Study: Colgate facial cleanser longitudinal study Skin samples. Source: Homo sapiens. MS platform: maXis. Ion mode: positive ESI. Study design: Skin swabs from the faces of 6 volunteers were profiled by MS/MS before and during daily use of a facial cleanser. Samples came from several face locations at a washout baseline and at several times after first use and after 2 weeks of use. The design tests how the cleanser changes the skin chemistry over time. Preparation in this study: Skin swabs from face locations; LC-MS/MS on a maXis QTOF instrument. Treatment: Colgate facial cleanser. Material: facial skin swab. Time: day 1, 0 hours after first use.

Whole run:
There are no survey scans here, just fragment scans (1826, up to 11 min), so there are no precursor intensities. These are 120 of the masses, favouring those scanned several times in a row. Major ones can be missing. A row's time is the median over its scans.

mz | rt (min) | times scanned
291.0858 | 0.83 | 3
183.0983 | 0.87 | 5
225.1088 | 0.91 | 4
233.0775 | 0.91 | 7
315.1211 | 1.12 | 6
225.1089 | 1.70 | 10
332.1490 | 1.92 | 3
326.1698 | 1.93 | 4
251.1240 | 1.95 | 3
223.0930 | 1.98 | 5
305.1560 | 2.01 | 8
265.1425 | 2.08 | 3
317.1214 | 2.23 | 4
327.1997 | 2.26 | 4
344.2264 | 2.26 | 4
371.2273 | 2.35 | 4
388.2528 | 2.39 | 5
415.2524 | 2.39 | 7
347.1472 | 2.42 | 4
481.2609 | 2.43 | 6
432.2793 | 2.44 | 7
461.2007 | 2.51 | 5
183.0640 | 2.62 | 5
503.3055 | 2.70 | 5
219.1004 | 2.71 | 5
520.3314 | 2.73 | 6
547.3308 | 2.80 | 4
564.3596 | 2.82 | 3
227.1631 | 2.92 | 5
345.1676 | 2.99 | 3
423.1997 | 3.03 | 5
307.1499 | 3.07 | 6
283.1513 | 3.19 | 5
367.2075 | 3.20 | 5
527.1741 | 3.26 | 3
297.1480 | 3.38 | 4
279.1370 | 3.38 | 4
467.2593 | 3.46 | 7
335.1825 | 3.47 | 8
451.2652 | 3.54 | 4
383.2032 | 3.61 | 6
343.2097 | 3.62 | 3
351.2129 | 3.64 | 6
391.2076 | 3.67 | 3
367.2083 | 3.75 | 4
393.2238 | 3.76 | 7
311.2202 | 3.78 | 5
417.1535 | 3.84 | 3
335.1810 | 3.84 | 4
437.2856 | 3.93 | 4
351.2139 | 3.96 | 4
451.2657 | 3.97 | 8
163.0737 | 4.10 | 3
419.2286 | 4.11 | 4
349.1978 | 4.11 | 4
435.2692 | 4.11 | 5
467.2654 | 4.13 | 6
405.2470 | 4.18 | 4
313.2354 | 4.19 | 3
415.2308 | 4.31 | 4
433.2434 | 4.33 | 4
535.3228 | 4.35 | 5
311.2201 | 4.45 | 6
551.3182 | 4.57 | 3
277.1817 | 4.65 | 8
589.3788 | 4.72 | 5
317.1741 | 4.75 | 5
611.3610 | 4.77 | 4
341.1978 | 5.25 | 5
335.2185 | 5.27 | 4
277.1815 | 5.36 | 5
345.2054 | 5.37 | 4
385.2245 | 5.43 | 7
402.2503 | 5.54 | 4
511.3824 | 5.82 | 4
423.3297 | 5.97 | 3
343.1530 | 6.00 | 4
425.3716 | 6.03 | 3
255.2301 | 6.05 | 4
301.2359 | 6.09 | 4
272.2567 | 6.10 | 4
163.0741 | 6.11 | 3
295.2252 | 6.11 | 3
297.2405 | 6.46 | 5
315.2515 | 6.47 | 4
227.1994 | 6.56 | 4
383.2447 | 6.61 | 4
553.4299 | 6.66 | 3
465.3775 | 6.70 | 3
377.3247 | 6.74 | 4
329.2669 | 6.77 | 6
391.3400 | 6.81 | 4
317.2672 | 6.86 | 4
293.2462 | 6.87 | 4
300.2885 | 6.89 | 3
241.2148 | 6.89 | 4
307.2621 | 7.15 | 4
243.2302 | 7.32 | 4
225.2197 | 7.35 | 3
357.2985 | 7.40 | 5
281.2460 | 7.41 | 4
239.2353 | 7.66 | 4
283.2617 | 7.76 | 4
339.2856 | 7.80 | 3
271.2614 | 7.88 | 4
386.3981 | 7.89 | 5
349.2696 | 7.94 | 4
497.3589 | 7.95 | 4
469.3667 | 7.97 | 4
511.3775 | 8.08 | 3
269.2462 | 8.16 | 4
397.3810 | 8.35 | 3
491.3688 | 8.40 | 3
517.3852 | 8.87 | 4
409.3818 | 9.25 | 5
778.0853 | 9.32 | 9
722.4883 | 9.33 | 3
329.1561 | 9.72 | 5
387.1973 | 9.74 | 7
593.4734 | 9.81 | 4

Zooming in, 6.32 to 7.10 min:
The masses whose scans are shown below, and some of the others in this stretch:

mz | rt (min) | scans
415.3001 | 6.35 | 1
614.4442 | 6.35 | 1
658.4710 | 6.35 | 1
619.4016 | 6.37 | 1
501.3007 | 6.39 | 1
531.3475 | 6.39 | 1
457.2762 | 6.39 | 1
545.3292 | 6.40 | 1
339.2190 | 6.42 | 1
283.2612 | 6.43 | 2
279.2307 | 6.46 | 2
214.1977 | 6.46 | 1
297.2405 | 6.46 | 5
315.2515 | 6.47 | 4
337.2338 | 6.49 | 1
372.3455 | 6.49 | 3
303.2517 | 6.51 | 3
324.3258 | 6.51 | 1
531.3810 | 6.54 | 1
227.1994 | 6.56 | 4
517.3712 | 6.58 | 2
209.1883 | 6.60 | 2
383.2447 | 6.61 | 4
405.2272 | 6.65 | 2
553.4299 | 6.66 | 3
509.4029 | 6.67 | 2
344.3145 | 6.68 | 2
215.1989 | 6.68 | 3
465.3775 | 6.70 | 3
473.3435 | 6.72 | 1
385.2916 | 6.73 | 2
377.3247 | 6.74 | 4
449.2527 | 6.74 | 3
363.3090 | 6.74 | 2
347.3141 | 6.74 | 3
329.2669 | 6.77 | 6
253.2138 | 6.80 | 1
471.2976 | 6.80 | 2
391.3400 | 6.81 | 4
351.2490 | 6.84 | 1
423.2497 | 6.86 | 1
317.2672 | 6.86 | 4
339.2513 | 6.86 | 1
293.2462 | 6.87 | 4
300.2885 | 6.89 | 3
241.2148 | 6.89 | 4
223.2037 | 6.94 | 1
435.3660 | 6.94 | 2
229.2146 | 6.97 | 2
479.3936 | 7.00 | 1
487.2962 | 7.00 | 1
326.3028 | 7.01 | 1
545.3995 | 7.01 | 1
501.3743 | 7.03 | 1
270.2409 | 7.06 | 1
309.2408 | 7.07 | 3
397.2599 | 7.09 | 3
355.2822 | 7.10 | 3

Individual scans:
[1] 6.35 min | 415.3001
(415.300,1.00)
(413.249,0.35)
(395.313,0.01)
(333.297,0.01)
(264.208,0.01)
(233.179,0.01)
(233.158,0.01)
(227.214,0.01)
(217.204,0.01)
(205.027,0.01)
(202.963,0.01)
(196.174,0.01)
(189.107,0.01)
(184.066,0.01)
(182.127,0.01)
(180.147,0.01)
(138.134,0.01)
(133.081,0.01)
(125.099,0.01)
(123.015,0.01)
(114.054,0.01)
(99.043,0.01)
Tentative composition C21H44NaO6+. Another ion of the same compound would help confirm this.

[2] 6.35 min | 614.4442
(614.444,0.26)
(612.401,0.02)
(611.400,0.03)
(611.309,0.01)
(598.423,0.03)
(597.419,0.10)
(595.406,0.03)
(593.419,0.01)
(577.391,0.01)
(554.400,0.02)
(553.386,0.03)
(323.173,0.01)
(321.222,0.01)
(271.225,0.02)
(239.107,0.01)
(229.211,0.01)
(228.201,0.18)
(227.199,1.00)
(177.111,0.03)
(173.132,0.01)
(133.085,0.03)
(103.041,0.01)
Tentatively CCCCCCCCCCCC(=O)OCCOCCOCCOCCOCCOCCOCCOCCOCCO or a related isomer (C30H60O11, [M+NH4]+). Confidence 0.70.
Assigned peaks: m/z 227.199 C14H27O2+; m/z 597.419 C30H61O11+ (NH3 lost); m/z 614.444 C30H64NO11+ precursor

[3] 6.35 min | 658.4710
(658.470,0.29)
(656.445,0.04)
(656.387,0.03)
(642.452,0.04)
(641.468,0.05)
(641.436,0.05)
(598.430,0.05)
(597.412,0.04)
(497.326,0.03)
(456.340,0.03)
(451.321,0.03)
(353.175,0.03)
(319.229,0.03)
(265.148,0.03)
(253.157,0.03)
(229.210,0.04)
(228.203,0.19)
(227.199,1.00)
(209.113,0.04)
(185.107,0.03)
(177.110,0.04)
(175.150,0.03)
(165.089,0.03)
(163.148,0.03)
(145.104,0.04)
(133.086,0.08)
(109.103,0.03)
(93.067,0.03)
Tentatively CCCCCCCCCCCC(=O)OCCOCCOCCOCCOCCOCCOCCOCCOCCOCCO or a related isomer (C32H64O12, [M+NH4]+). This scan alone may not settle the call. Confidence 0.66.
Assigned peaks: m/z 133.086 C6H13O3+; m/z 227.199 C14H27O2+; m/z 597.412 C30H61O11+ (C2H7NO lost); m/z 658.470 C32H68NO12+ precursor

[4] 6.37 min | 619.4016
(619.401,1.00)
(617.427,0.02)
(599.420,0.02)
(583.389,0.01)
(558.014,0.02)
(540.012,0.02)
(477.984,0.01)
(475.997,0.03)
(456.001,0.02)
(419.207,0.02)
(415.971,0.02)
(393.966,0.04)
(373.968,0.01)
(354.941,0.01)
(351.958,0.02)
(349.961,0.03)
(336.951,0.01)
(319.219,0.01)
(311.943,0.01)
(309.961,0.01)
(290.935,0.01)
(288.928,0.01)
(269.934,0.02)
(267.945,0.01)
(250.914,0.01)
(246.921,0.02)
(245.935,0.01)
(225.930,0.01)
Comes out with scan 2, and together they fit one molecule, C30H60O11, as [M+NH4]+ there and [M+Na]+ here. So this ion is probably C30H60NaO11+.

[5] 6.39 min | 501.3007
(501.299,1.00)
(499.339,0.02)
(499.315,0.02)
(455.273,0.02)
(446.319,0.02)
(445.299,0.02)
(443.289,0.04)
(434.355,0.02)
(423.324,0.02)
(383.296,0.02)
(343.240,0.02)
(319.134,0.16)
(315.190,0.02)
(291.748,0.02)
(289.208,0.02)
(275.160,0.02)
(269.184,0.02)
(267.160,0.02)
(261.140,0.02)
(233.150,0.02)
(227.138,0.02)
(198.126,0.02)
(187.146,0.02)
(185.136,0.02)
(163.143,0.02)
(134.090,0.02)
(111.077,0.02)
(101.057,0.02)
Ion formula C24H46NaO9+; adduct and structure open. This scan alone may not settle the call.

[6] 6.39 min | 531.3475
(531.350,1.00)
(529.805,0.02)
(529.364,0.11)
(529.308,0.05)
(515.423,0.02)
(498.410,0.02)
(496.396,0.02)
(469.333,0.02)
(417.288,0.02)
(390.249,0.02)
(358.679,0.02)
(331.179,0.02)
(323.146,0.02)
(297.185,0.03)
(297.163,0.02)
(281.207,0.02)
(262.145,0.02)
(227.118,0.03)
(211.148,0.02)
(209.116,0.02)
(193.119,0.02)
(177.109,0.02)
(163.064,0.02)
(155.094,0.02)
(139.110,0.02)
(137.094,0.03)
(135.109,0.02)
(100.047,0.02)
Tentative composition C26H52NaO9+. Another ion of the same compound would help confirm this.

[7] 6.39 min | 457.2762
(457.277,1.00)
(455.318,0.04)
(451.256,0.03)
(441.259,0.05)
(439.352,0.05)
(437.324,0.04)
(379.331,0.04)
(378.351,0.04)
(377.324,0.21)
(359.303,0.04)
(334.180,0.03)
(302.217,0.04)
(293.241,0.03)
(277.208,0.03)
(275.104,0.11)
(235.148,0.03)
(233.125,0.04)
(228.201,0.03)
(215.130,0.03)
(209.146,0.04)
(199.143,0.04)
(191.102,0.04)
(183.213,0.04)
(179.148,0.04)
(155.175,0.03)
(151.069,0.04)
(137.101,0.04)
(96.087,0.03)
Tentative composition C22H42NaO8+. This scan alone may not settle the call.

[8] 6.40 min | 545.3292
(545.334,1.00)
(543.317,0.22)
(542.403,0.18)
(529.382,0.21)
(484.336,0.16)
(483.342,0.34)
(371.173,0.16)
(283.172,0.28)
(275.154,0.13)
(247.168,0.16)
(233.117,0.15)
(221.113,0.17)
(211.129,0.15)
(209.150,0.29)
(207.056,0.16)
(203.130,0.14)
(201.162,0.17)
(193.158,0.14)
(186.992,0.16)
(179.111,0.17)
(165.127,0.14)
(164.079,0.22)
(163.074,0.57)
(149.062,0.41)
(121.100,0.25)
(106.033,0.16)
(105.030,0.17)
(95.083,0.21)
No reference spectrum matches. No formula scored well. Low-mass fragments fit 165.127 C11H17O+, 121.100 C9H13+.

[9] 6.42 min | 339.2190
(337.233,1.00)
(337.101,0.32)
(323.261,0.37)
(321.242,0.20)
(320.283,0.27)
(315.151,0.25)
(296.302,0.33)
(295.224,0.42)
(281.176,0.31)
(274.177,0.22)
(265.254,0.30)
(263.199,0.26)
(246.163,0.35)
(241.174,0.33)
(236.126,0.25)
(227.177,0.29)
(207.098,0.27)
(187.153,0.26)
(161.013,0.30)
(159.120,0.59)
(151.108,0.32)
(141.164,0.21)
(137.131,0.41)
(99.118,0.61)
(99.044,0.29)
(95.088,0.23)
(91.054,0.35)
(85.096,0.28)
Tentative composition C16H35O5S+. This scan alone may not settle the call. Some main peaks are unassigned, so the spectrum may be mixed.

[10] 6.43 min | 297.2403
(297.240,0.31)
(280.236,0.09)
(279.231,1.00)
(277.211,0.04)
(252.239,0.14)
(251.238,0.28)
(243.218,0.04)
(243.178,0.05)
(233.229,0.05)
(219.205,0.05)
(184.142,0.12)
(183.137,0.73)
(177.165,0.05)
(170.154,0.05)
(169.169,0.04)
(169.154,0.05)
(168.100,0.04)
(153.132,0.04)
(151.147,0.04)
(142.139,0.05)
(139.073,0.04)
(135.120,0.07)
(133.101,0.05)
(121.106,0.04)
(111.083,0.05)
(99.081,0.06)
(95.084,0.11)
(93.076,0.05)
Tentative composition C18H33O3+. Confidence 0.72.
Assigned peaks: m/z 95.084 C7H11+; m/z 133.101 C10H13+; m/z 151.147 C11H19+; m/z 183.137 C11H19O2+; m/z 279.231 C18H31O2+ (H2O lost); m/z 297.240 C18H33O3+ precursor

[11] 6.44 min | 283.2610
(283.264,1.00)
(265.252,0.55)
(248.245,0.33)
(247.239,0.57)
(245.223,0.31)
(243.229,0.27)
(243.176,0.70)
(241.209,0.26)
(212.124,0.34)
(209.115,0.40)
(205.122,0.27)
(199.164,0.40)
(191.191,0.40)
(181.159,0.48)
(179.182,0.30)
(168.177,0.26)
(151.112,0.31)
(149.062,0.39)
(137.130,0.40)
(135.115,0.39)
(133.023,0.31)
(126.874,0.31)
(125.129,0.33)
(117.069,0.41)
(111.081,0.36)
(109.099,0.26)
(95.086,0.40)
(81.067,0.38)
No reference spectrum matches. No formula scored well. Precursor loses 2 H2O to 247.239. Low-mass fragments fit 111.081 C7H11O+, 95.086 C7H11+.

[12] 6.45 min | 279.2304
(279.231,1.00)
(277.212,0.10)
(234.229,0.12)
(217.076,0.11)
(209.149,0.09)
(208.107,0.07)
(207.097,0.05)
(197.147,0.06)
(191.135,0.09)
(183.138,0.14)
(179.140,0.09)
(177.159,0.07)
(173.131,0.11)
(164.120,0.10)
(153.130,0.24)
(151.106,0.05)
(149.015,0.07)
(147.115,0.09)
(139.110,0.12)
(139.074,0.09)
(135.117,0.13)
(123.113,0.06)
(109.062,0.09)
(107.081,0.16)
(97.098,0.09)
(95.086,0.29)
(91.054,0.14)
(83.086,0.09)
Ion formula C18H31O2+; adduct and structure open. This scan alone may not settle the call.

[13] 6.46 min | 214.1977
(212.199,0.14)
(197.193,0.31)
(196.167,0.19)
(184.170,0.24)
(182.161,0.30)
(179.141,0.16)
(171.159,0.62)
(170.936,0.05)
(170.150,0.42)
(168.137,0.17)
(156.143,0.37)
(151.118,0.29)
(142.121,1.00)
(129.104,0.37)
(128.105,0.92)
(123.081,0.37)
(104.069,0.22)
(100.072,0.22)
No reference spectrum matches. No formula scored well.

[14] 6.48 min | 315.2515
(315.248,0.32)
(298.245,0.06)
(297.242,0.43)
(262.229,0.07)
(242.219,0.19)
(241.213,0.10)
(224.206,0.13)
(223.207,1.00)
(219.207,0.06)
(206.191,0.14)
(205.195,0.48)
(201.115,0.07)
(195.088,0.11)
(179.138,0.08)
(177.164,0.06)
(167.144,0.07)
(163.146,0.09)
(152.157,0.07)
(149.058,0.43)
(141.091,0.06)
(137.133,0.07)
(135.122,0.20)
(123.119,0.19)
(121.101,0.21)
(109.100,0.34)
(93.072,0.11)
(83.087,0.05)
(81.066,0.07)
C18H35O4+; most likely C18H34O4 as [M+H]+. No structure assigned.

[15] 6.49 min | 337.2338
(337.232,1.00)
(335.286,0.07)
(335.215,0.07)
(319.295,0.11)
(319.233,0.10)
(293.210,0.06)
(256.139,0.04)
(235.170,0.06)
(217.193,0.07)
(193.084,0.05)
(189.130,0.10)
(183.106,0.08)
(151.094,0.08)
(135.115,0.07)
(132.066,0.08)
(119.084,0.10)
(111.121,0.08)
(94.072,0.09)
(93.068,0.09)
Elutes with scan 14, and together they fit one molecule, C18H34O4, as [M+H]+ there and [M+Na]+ here. Going by this scan only: Tentative composition C20H33O4+. This scan alone may not settle the call.

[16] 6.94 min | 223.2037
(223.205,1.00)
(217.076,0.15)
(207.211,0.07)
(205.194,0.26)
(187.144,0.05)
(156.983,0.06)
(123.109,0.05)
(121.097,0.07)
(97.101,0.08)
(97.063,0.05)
Tentatively Guaiol(-), CC1CCC(C(C)(C)O)CC2=C1CCC2C (C15H26O, [M+H]+).

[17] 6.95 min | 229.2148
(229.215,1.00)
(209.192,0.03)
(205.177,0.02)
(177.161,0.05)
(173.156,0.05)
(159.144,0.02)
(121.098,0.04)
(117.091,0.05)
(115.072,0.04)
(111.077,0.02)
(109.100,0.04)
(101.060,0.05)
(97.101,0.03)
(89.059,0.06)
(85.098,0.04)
Ion formula C14H29O2+; adduct and structure open.

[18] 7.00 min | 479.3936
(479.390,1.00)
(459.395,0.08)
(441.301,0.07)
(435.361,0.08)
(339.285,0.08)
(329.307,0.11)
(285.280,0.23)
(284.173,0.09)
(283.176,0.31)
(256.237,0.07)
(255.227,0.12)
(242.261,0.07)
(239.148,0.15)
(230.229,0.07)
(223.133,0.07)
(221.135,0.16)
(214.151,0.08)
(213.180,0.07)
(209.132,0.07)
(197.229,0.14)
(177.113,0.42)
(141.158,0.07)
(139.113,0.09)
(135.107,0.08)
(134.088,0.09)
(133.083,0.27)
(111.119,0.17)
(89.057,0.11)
Tentative composition C26H55O7+.

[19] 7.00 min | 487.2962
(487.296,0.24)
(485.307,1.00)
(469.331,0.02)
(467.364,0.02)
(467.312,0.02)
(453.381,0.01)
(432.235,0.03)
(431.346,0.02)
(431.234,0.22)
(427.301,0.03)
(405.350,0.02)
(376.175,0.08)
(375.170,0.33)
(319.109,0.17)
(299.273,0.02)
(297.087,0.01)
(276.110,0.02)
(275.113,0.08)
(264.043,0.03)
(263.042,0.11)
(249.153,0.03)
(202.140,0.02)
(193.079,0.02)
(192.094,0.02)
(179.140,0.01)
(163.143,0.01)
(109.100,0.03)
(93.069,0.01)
Tentative composition C29H44O4P+. This scan alone may not settle the call.

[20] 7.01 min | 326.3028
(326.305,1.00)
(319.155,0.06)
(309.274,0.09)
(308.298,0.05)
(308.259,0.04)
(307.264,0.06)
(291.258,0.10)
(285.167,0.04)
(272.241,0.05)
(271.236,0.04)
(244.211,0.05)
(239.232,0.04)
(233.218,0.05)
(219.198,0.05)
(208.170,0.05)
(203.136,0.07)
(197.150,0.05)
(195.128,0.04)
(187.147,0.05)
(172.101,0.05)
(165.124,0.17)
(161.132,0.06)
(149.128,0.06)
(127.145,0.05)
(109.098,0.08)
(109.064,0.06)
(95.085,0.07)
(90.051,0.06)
Ion formula C20H40NO2+; adduct and structure open. This scan alone may not settle the call.

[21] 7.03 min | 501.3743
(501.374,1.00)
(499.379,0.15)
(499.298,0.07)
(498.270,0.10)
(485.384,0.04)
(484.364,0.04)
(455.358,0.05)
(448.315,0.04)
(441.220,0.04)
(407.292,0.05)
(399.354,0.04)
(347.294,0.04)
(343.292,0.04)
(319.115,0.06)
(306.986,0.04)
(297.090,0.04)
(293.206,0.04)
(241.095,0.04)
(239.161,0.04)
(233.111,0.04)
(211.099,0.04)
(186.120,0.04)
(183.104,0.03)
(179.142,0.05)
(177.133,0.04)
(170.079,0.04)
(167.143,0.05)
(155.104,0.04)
Tentative composition C26H54NaO7+. Another ion of the same compound would help confirm this.

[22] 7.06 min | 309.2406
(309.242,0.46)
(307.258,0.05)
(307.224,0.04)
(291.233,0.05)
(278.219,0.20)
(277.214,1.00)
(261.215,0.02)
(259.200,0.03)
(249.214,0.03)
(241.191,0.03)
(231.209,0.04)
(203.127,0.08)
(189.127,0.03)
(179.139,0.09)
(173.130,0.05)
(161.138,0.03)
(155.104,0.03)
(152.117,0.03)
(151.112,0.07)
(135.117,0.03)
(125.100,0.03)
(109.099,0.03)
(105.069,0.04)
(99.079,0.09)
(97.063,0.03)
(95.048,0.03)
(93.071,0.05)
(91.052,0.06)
C19H33O3+; most likely C19H32O3 as [M+H]+. No structure assigned. This scan alone may not settle the call. Confidence 0.79.
Assigned peaks: m/z 99.079 C6H11O+; m/z 277.214 C18H29O2+ (CH4O lost); m/z 309.242 C19H33O3+ precursor

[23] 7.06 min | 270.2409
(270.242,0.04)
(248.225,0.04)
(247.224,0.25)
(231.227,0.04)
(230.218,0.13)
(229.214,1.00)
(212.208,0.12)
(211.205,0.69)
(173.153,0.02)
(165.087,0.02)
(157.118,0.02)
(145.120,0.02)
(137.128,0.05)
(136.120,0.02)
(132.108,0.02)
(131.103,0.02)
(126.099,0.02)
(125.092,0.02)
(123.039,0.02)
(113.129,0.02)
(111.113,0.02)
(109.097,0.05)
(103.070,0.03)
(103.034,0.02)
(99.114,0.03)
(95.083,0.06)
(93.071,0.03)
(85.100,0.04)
Ion formula C16H32NO2+; adduct and structure open. This scan alone may not settle the call. Confidence 0.96.
Assigned peaks: m/z 85.100 C6H13+; m/z 211.205 C14H27O+ (C2H5NO lost); m/z 229.214 C14H29O2+ (C2H3N lost); m/z 270.242 C16H32NO2+ precursor

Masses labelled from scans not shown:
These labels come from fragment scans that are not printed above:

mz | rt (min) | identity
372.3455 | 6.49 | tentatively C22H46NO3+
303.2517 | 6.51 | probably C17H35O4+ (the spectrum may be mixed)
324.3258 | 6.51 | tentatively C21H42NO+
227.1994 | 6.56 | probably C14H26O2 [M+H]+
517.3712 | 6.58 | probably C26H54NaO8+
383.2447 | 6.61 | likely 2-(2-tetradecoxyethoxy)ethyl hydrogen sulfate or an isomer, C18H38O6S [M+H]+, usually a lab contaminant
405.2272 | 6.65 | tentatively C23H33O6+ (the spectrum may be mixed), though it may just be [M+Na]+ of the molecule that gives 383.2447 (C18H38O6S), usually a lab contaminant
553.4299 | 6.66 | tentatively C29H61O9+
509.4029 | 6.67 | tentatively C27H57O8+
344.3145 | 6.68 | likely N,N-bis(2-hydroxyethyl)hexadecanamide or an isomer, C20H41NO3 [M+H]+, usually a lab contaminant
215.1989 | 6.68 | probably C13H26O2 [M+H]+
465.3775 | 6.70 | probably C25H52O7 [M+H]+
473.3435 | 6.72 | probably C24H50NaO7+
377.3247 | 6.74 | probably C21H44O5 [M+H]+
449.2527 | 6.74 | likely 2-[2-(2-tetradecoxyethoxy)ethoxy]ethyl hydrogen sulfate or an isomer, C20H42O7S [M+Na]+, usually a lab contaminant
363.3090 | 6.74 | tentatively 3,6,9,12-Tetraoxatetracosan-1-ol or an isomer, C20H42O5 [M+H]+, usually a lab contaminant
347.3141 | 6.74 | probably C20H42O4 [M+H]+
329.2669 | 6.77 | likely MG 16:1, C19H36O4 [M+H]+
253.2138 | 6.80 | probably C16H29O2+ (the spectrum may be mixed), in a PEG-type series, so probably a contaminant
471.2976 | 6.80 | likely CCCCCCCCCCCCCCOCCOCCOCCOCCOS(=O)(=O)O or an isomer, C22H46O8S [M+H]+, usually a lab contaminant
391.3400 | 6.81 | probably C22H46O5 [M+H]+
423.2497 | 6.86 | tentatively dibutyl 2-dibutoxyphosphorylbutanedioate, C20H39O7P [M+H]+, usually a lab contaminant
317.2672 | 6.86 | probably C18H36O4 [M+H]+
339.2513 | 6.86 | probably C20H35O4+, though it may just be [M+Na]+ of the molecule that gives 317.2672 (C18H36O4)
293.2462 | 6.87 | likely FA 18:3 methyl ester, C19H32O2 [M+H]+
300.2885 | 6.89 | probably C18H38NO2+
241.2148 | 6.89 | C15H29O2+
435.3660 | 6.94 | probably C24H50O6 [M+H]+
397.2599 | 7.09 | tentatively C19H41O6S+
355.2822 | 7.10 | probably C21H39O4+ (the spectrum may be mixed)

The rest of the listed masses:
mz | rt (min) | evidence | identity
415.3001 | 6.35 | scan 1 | tentatively C21H44NaO6+
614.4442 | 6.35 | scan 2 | tentatively CCCCCCCCCCCC(=O)OCCOCCOCCOCCOCCOCCOCCOCCOCCO or an isomer, C30H60O11 [M+NH4]+, usually a lab contaminant
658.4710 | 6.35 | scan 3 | tentatively CCCCCCCCCCCC(=O)OCCOCCOCCOCCOCCOCCOCCOCCOCCOCCO or an isomer, C32H64O12 [M+NH4]+, usually a lab contaminant
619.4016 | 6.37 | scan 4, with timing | probably [M+Na]+ of the molecule that gives 614.4442 (tentatively CCCCCCCCCCCC(=O)OCCOCCOCCOCCOCCOCCOCCOCCOCCO or an isomer), usually a lab contaminant
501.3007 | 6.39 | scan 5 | probably C24H46NaO9+
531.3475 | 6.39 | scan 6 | tentatively C26H52NaO9+
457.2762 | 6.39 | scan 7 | tentatively C22H42NaO8+
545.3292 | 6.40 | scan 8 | no label
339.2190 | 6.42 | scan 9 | tentatively C16H35O5S+ (the spectrum may be mixed)
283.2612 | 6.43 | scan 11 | no label
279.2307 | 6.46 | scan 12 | probably C18H31O2+
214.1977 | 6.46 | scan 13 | no label
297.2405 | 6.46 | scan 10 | tentatively C18H33O3+, in a PEG-type series, so probably a contaminant
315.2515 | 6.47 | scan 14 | probably C18H34O4 [M+H]+
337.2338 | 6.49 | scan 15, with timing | tentatively C20H33O4+, though it may just be [M+Na]+ of the molecule that gives 315.2515 (C18H34O4)
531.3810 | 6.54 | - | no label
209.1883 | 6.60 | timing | probably [M+H-H2O]+ of the molecule that gives 227.1994 (C14H26O2)
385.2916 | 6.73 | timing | probably [M+Na]+ of the molecule that gives 363.3090 (tentatively 3,6,9,12-Tetraoxatetracosan-1-ol or an isomer), usually a lab contaminant
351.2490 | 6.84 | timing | probably [M+Na]+ of the molecule that gives 329.2669 (likely MG 16:1)
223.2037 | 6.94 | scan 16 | tentatively Guaiol(-), C15H26O [M+H]+
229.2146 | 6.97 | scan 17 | probably C14H29O2+
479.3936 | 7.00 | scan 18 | tentatively C26H55O7+
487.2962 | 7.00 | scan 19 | tentatively C29H44O4P+
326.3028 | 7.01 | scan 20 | probably C20H40NO2+
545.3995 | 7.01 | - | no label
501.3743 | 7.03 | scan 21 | tentatively C26H54NaO7+
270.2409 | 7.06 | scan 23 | probably C16H32NO2+
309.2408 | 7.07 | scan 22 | probably C19H32O3 [M+H]+

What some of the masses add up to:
- At 6.35 min, 2 masses probably come from one molecule, tentatively CCCCCCCCCCCC(=O)OCCOCCOCCOCCOCCOCCOCCOCCOCCO or an isomer (C30H60O11), usually a lab contaminant: 614.4442 [M+NH4]+ and 619.4016 [M+Na]+.
- At 6.56 min, 2 masses probably come from one molecule, C14H26O2: 227.1994 [M+H]+ and 209.1883 [M+H-H2O]+.
- At 6.74 min, 2 masses probably come from one molecule, tentatively 3,6,9,12-Tetraoxatetracosan-1-ol or an isomer (C20H42O5), usually a lab contaminant: 363.3090 [M+H]+ and 385.2916 [M+Na]+.
- At 6.77 min, 2 masses probably come from one molecule, likely MG 16:1 (C19H36O4): 329.2669 [M+H]+ and 351.2490 [M+Na]+.